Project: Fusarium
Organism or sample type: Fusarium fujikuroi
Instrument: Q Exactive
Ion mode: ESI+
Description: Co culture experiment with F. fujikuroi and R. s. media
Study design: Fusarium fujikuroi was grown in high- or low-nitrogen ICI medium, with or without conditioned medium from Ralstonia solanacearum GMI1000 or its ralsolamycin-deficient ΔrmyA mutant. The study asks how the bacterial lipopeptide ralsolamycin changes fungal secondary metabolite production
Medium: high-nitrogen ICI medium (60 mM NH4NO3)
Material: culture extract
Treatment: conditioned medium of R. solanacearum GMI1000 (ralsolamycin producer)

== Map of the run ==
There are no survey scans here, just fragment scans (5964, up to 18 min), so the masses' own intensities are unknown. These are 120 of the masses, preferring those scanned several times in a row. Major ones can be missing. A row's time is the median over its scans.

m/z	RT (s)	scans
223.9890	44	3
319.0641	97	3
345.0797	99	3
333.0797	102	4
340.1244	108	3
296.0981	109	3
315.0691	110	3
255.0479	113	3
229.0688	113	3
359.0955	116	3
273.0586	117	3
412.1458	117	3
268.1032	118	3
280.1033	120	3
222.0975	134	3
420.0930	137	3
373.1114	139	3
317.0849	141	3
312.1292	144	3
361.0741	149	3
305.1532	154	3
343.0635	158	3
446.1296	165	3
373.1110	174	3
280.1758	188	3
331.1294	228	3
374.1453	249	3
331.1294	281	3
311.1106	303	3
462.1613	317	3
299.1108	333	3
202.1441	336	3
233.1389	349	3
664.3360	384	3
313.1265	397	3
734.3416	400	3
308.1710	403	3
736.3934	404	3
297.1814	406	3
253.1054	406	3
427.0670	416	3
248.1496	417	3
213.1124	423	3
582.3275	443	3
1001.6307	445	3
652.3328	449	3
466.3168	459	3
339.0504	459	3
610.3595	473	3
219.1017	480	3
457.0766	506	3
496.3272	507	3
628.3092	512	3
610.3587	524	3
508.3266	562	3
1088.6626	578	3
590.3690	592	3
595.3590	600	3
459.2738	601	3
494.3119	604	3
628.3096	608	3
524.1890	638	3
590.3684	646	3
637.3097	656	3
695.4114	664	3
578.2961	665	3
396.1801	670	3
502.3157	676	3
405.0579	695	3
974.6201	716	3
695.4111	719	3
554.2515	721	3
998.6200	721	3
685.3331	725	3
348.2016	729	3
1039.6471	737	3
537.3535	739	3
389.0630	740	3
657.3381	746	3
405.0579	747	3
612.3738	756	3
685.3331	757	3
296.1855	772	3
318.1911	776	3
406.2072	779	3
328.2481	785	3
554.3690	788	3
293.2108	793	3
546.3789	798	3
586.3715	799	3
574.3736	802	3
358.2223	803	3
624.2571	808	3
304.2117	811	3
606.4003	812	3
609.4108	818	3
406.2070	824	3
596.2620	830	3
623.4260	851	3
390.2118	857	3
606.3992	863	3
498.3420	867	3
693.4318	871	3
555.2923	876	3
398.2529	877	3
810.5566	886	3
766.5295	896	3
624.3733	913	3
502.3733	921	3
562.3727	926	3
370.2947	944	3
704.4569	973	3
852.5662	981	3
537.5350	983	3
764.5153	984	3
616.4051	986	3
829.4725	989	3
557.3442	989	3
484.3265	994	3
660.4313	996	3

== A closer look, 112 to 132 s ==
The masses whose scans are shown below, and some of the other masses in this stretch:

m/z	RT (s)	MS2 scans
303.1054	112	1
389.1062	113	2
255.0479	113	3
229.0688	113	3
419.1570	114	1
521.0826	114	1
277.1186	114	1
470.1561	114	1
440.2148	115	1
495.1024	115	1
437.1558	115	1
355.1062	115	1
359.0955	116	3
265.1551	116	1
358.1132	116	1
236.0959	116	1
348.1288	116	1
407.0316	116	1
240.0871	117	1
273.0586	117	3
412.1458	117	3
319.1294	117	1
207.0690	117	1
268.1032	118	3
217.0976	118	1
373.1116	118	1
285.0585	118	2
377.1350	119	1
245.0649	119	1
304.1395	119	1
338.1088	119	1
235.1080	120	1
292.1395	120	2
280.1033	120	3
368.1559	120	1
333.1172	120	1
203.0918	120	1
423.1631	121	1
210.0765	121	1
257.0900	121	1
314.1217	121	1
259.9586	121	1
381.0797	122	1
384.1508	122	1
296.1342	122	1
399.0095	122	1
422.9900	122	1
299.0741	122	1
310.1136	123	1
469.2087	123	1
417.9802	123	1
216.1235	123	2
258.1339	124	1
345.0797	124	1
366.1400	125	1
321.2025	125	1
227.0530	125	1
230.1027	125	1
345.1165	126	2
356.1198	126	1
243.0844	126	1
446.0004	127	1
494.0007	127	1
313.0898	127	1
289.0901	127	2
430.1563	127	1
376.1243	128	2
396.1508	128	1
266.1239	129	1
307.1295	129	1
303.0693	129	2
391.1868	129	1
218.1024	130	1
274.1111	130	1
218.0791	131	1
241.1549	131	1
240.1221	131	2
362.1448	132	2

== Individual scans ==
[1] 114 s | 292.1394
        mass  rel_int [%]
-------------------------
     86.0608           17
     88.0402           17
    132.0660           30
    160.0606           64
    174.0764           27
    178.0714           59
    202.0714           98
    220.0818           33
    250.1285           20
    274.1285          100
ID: Ion C12H22NO7+, likely [M+H]+ of C12H21NO7; structure open. Likely class: Carboxylic acids and derivatives.
Assigned peaks:
86.0608: C4H8NO+
88.0402: C3H6NO2+
132.0660: C5H10NO3+
160.0606: C6H10NO4+
174.0764: C7H12NO4+
178.0714: C6H12NO5+
202.0714: C8H12NO5+ (loss of C4H10O2)
220.0818: C8H14NO6+ (loss of C4H8O)
250.1285: C10H20NO6+ (loss of C2H2O)
274.1285: C12H20NO6+ (loss of H2O)

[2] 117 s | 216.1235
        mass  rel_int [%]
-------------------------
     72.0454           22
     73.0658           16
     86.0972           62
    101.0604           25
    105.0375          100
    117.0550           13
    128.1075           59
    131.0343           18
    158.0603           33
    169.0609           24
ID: Best ion formula, uncertain: C10H18NO4+.
Assigned peaks:
72.0454: C3H6NO+
73.0658: C4H9O+
86.0972: C5H12N+
101.0604: C5H9O2+
117.0550: C5H9O3+ (loss of C5H9NO)
128.1075: C7H14NO+ (loss of C3H4O3)
131.0343: C5H7O4+ (loss of C5H11N)

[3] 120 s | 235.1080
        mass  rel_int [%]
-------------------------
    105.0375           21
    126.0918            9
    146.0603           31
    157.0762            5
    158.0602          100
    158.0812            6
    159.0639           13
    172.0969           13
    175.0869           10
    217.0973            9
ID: [M+H]+ of C12H14N2O3; best candidate, uncertain: Bacilsubteramide A, CC(=O)NCCC1(O)C(=O)Nc2ccccc21.
Possible structures for C12H14N2O3 [M+H]+ (probability):
Bacilsubteramide A, CC(=O)NCCC1(O)C(=O)Nc2ccccc21, p=69%
not listed, p=31%
Assigned peaks:
126.0918: C7H12NO+
146.0603: C9H8NO+ (loss of C3H7NO2)
157.0762: C10H9N2+ (loss of C2H6O3)
158.0602: C10H8NO+ (loss of C2H7NO2)
158.0812: C7H12NO3+ (loss of C5H3N)
175.0869: C10H11N2O+ (loss of C2H4O2)
217.0973: C12H13N2O2+ (loss of H2O)

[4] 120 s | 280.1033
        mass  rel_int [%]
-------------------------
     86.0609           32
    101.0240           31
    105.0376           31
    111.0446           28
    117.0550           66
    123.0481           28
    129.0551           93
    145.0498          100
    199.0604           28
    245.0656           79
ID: Best ion formula, uncertain: C10H18NO8+. This scan alone may not settle the call.
Assigned peaks:
101.0240: C4H5O3+
111.0446: C6H7O2+
117.0550: C5H9O3+
129.0551: C6H9O3+
145.0498: C6H9O4+
199.0604: C9H11O5+
245.0656: C10H13O7+ (loss of H2O + NH3)

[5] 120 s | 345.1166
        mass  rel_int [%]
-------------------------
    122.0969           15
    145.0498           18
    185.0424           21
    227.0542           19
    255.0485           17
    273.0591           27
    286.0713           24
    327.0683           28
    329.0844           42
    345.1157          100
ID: By mass alone: 122.0969 C8H12N+. No confident formula. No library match.

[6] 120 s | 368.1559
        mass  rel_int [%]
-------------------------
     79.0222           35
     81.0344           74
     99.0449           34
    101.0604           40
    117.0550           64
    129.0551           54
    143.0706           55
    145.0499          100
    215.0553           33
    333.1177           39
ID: Best ion formula, uncertain: C14H26NO10+.
Assigned peaks:
81.0344: C5H5O+
99.0449: C5H7O2+
101.0604: C5H9O2+
117.0550: C5H9O3+
129.0551: C6H9O3+
145.0499: C6H9O4+

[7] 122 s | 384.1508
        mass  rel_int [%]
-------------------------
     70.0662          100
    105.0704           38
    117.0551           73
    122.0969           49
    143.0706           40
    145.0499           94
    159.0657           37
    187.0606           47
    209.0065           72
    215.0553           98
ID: Best ion formula, uncertain: C14H26NO11+. This scan alone may not settle the call.
Assigned peaks:
105.0704: C8H9+
117.0551: C5H9O3+
145.0499: C6H9O4+
159.0657: C7H11O4+
187.0606: C8H11O5+

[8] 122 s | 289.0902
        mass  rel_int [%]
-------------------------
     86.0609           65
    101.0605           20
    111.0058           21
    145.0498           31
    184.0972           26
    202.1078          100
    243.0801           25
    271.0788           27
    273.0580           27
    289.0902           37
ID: By mass alone: 101.0605 C5H9O2+, 86.0609 C4H8NO+. No confident formula. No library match.

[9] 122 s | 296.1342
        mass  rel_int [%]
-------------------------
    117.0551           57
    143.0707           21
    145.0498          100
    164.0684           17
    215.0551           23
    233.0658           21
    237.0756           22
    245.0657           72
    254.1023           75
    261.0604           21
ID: Best ion formula, uncertain: C11H22NO8+. This scan alone may not settle the call.
Assigned peaks:
117.0551: C5H9O3+
145.0498: C6H9O4+
215.0551: C9H11O6+
233.0658: C9H13O7+

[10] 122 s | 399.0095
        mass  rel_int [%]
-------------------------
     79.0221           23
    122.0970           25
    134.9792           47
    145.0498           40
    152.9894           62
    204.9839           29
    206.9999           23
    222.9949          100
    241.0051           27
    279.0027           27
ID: By mass alone: 122.0970 C8H12N+. No confident formula. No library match.

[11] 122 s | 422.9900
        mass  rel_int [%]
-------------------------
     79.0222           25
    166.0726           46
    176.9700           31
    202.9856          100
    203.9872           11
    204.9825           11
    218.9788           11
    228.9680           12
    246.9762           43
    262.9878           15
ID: No confident formula. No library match.

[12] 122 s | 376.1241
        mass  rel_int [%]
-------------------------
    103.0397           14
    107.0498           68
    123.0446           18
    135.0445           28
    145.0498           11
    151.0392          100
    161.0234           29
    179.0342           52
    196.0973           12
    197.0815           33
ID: By mass alone: 123.0446 C7H7O2+, 107.0498 C7H7O+, 103.0397 C4H7O3+. No confident formula. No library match.

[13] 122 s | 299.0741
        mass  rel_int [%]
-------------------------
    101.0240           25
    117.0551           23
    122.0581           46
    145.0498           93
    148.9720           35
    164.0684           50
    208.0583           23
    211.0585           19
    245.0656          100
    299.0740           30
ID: By mass alone: 117.0551 C5H9O3+, 101.0240 C4H5O3+. No confident formula. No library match.

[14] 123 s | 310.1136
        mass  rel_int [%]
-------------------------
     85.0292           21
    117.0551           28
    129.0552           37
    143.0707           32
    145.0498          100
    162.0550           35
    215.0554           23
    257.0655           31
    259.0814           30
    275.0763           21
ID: By mass alone: 129.0552 C6H9O3+, 117.0551 C5H9O3+, 85.0292 C4H5O2+. No confident formula. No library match.

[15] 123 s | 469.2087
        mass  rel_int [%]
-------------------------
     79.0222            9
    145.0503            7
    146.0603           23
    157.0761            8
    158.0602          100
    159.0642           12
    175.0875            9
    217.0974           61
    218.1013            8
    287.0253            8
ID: Appears at about the same time as scan 3, and together they fit one molecule, C12H14N2O3, as [M+H]+ there and [2M+H]+ here. So this ion is probably C24H29N4O6+.
Assigned peaks:
145.0503: C6H9O4+
146.0603: C9H8NO+
157.0761: C10H9N2+
158.0602: C10H8NO+
175.0875: C10H11N2O+
217.0974: C12H13N2O2+

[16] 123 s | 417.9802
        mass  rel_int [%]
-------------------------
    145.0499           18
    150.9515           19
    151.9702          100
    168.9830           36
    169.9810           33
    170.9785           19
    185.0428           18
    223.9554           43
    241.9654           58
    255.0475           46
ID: Likely inorganic or metal-containing ion.

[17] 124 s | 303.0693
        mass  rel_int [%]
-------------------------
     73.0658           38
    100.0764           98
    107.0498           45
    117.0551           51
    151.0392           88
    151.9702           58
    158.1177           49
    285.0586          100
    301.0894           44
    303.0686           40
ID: By mass alone: 117.0551 C5H9O3+, 107.0498 C7H7O+, 100.0764 C5H10NO+. No confident formula. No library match.

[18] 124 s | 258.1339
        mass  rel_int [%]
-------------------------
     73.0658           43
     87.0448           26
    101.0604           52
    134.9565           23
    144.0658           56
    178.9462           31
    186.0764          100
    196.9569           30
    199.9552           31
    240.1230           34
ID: Best ion formula, uncertain: C12H20NO5+. This spectrum alone may not be enough to confirm it.
Assigned peaks:
73.0658: C4H9O+
87.0448: C4H7O2+
101.0604: C5H9O2+
186.0764: C8H12NO4+ (loss of C4H8O)
240.1230: C12H18NO4+ (loss of H2O)

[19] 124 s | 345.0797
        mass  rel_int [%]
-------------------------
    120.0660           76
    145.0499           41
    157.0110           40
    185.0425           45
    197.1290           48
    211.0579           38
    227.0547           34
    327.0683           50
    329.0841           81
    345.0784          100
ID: By mass alone: 120.0660 C4H10NO3+. No confident formula. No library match.

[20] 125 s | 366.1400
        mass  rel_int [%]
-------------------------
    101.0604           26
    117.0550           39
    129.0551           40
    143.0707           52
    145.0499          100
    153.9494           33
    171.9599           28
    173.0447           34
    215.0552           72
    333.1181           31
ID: Best ion formula, uncertain: C14H24NO10+. This ion alone may not settle the call.
Assigned peaks:
101.0604: C5H9O2+
117.0550: C5H9O3+
129.0551: C6H9O3+
145.0499: C6H9O4+
173.0447: C7H9O5+
215.0552: C9H11O6+

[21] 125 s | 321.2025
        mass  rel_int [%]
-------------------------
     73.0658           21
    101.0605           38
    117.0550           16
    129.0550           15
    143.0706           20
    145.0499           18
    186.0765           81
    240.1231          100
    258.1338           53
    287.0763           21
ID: By mass alone: 129.0550 C6H9O3+, 117.0550 C5H9O3+, 101.0605 C5H9O2+. No confident formula. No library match.

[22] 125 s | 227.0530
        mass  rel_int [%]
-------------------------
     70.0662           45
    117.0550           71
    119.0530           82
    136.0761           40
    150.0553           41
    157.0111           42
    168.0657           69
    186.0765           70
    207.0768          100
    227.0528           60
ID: By mass alone: 117.0550 C5H9O3+. No confident formula. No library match.

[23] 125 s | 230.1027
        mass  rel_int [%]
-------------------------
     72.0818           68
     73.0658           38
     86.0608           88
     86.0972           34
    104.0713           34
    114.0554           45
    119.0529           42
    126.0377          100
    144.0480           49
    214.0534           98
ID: Ion C10H16NO5+, likely [M+H]+ of C10H15NO5; structure open.
Assigned peaks:
72.0818: C4H10N+
73.0658: C4H9O+
86.0608: C4H8NO+
86.0972: C5H12N+
104.0713: C4H10NO2+
114.0554: C5H8NO2+

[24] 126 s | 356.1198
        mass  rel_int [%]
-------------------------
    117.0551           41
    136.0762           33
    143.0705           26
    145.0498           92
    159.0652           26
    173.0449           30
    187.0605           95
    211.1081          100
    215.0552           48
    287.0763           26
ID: By mass alone: 136.0762 C8H10NO+, 117.0551 C5H9O3+. No confident formula. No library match.

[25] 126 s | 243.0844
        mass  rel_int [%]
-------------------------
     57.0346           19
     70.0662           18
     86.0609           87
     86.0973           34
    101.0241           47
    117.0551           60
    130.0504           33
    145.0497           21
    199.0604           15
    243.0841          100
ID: By mass alone: 117.0551 C5H9O3+, 101.0241 C4H5O3+, 86.0609 C4H8NO+. No confident formula. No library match.

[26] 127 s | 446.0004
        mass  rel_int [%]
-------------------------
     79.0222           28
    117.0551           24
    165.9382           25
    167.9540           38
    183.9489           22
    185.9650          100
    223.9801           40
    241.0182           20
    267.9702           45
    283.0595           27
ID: By mass alone: 117.0551 C5H9O3+. No confident formula. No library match.

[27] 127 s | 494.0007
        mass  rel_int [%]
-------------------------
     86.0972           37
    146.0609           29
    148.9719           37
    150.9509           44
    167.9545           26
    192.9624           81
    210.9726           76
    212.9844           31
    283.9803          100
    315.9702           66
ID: Likely inorganic or metal-containing ion.

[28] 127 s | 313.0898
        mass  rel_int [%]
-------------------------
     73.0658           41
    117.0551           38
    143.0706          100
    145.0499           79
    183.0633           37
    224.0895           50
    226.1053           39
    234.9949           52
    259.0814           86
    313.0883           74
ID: By mass alone: 117.0551 C5H9O3+. No confident formula. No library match.

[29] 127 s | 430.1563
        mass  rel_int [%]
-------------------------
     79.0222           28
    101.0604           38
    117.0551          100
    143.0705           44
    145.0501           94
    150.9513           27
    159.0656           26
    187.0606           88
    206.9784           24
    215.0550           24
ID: By mass alone: 145.0501 C6H9O4+, 117.0551 C5H9O3+, 101.0604 C5H9O2+. No confident formula. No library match.

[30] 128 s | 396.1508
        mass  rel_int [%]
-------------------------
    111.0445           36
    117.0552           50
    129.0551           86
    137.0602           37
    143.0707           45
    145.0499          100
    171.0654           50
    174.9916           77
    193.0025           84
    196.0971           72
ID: By mass alone: 129.0551 C6H9O3+, 117.0552 C5H9O3+, 111.0445 C6H7O2+. No confident formula. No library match.

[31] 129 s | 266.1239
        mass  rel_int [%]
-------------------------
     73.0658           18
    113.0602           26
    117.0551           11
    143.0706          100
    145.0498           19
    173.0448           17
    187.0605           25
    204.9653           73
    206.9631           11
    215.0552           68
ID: By mass alone: 117.0551 C5H9O3+, 113.0602 C6H9O2+. No confident formula. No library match.

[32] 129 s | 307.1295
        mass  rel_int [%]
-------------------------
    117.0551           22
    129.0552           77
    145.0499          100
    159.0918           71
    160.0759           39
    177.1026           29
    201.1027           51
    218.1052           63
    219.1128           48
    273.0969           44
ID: By mass alone: 159.0918 C10H11N2+, 129.0552 C6H9O3+, 117.0551 C5H9O3+. Formula candidates: C15H19N2O5+, score 0.10. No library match.

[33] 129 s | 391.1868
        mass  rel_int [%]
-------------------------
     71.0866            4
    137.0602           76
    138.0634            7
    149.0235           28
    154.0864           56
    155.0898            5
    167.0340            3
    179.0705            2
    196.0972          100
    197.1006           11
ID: The ion at 196.0972 would be the monomer if this is a proton-bound dimer. Formula candidates: C20H27N2O6+, score 0.30. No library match.

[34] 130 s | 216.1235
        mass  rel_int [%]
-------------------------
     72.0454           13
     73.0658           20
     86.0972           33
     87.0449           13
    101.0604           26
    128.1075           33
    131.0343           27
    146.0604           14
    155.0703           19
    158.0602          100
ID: By mass alone: 128.1075 C7H14NO+, 101.0604 C5H9O2+, 87.0449 C4H7O2+, 86.0972 C5H12N+, 73.0658 C4H9O+. No confident formula. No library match.

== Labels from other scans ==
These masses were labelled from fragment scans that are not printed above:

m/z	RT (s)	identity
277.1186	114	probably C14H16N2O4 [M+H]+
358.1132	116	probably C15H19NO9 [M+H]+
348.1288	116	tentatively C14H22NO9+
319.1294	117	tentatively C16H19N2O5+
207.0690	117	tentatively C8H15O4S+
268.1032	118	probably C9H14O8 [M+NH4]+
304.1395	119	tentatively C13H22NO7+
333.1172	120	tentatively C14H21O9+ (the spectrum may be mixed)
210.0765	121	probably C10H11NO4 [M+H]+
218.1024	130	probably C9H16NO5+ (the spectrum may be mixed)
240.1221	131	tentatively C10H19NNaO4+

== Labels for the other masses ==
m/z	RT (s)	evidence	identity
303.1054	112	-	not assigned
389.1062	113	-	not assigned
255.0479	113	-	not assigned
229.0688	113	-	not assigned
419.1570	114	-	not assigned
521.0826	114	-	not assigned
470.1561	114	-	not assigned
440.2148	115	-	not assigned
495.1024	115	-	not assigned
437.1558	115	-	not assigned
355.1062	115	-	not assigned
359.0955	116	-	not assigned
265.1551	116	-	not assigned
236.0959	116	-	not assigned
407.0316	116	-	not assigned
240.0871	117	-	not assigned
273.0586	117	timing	probably [M+Na]+ of the molecule that gives 268.1032 (C9H14O8)
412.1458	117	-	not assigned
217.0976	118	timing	probably [M+H-H2O]+ of the molecule that gives 235.1080 (tentatively Bacilsubteramide A)
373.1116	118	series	probably a PEG-type polymer or detergent, in a series with steps of C2H4O
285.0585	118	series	probably a PEG-type polymer or detergent, in a series with steps of C2H4O
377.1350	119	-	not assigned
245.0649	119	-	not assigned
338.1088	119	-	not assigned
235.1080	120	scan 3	tentatively Bacilsubteramide A, C12H14N2O3 [M+H]+
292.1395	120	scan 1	probably C12H21NO7 [M+H]+
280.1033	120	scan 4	tentatively C10H18NO8+
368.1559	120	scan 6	tentatively C14H26NO10+
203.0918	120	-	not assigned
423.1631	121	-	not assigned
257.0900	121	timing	probably [M+Na]+ of the molecule that gives 235.1080 (tentatively Bacilsubteramide A)
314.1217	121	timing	probably [M+Na]+ of the molecule that gives 292.1395 (C12H21NO7)
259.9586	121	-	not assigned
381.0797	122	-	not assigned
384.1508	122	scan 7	tentatively C14H26NO11+
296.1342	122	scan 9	tentatively C11H22NO8+
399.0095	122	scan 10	not assigned
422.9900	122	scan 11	not assigned
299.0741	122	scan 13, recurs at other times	not assigned (perhaps background, or a peak's tail)
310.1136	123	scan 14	not assigned
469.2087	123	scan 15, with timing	probably [2M+H]+ of the molecule that gives 235.1080 (tentatively Bacilsubteramide A)
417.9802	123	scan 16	probably an inorganic or metal-containing ion
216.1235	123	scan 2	tentatively C10H18NO4+
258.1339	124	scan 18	tentatively C12H20NO5+
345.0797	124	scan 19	not assigned
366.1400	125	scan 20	tentatively C14H24NO10+
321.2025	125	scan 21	not assigned
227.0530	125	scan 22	not assigned
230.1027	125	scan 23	probably C10H15NO5 [M+H]+
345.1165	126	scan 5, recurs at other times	not assigned (perhaps background, or a peak's tail)
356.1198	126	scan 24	not assigned
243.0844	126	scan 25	not assigned
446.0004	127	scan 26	not assigned
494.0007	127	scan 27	probably an inorganic or metal-containing ion
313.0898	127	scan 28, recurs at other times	not assigned (perhaps background, or a peak's tail)
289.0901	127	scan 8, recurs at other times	not assigned (perhaps background, or a peak's tail)
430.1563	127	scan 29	not assigned
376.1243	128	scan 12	not assigned
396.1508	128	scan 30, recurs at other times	not assigned (perhaps background, or a peak's tail)
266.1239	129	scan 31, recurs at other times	not assigned (perhaps background, or a peak's tail)
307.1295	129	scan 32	not assigned
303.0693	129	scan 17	not assigned
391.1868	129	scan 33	not assigned
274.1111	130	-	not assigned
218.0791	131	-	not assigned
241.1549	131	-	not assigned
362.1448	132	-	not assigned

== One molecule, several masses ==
- At 118 s, 2 masses probably come from one molecule, C9H14O8: 268.1032 [M+NH4]+ and 273.0586 [M+Na]+.
- At 120 s, 4 masses probably come from one molecule, tentatively Bacilsubteramide A (C12H14N2O3): 235.1080 [M+H]+, 257.0900 [M+Na]+, 217.0976 [M+H-H2O]+ and 469.2087 [2M+H]+.
- At 120 s, 2 masses probably come from one molecule, C12H21NO7: 292.1395 [M+H]+ and 314.1217 [M+Na]+.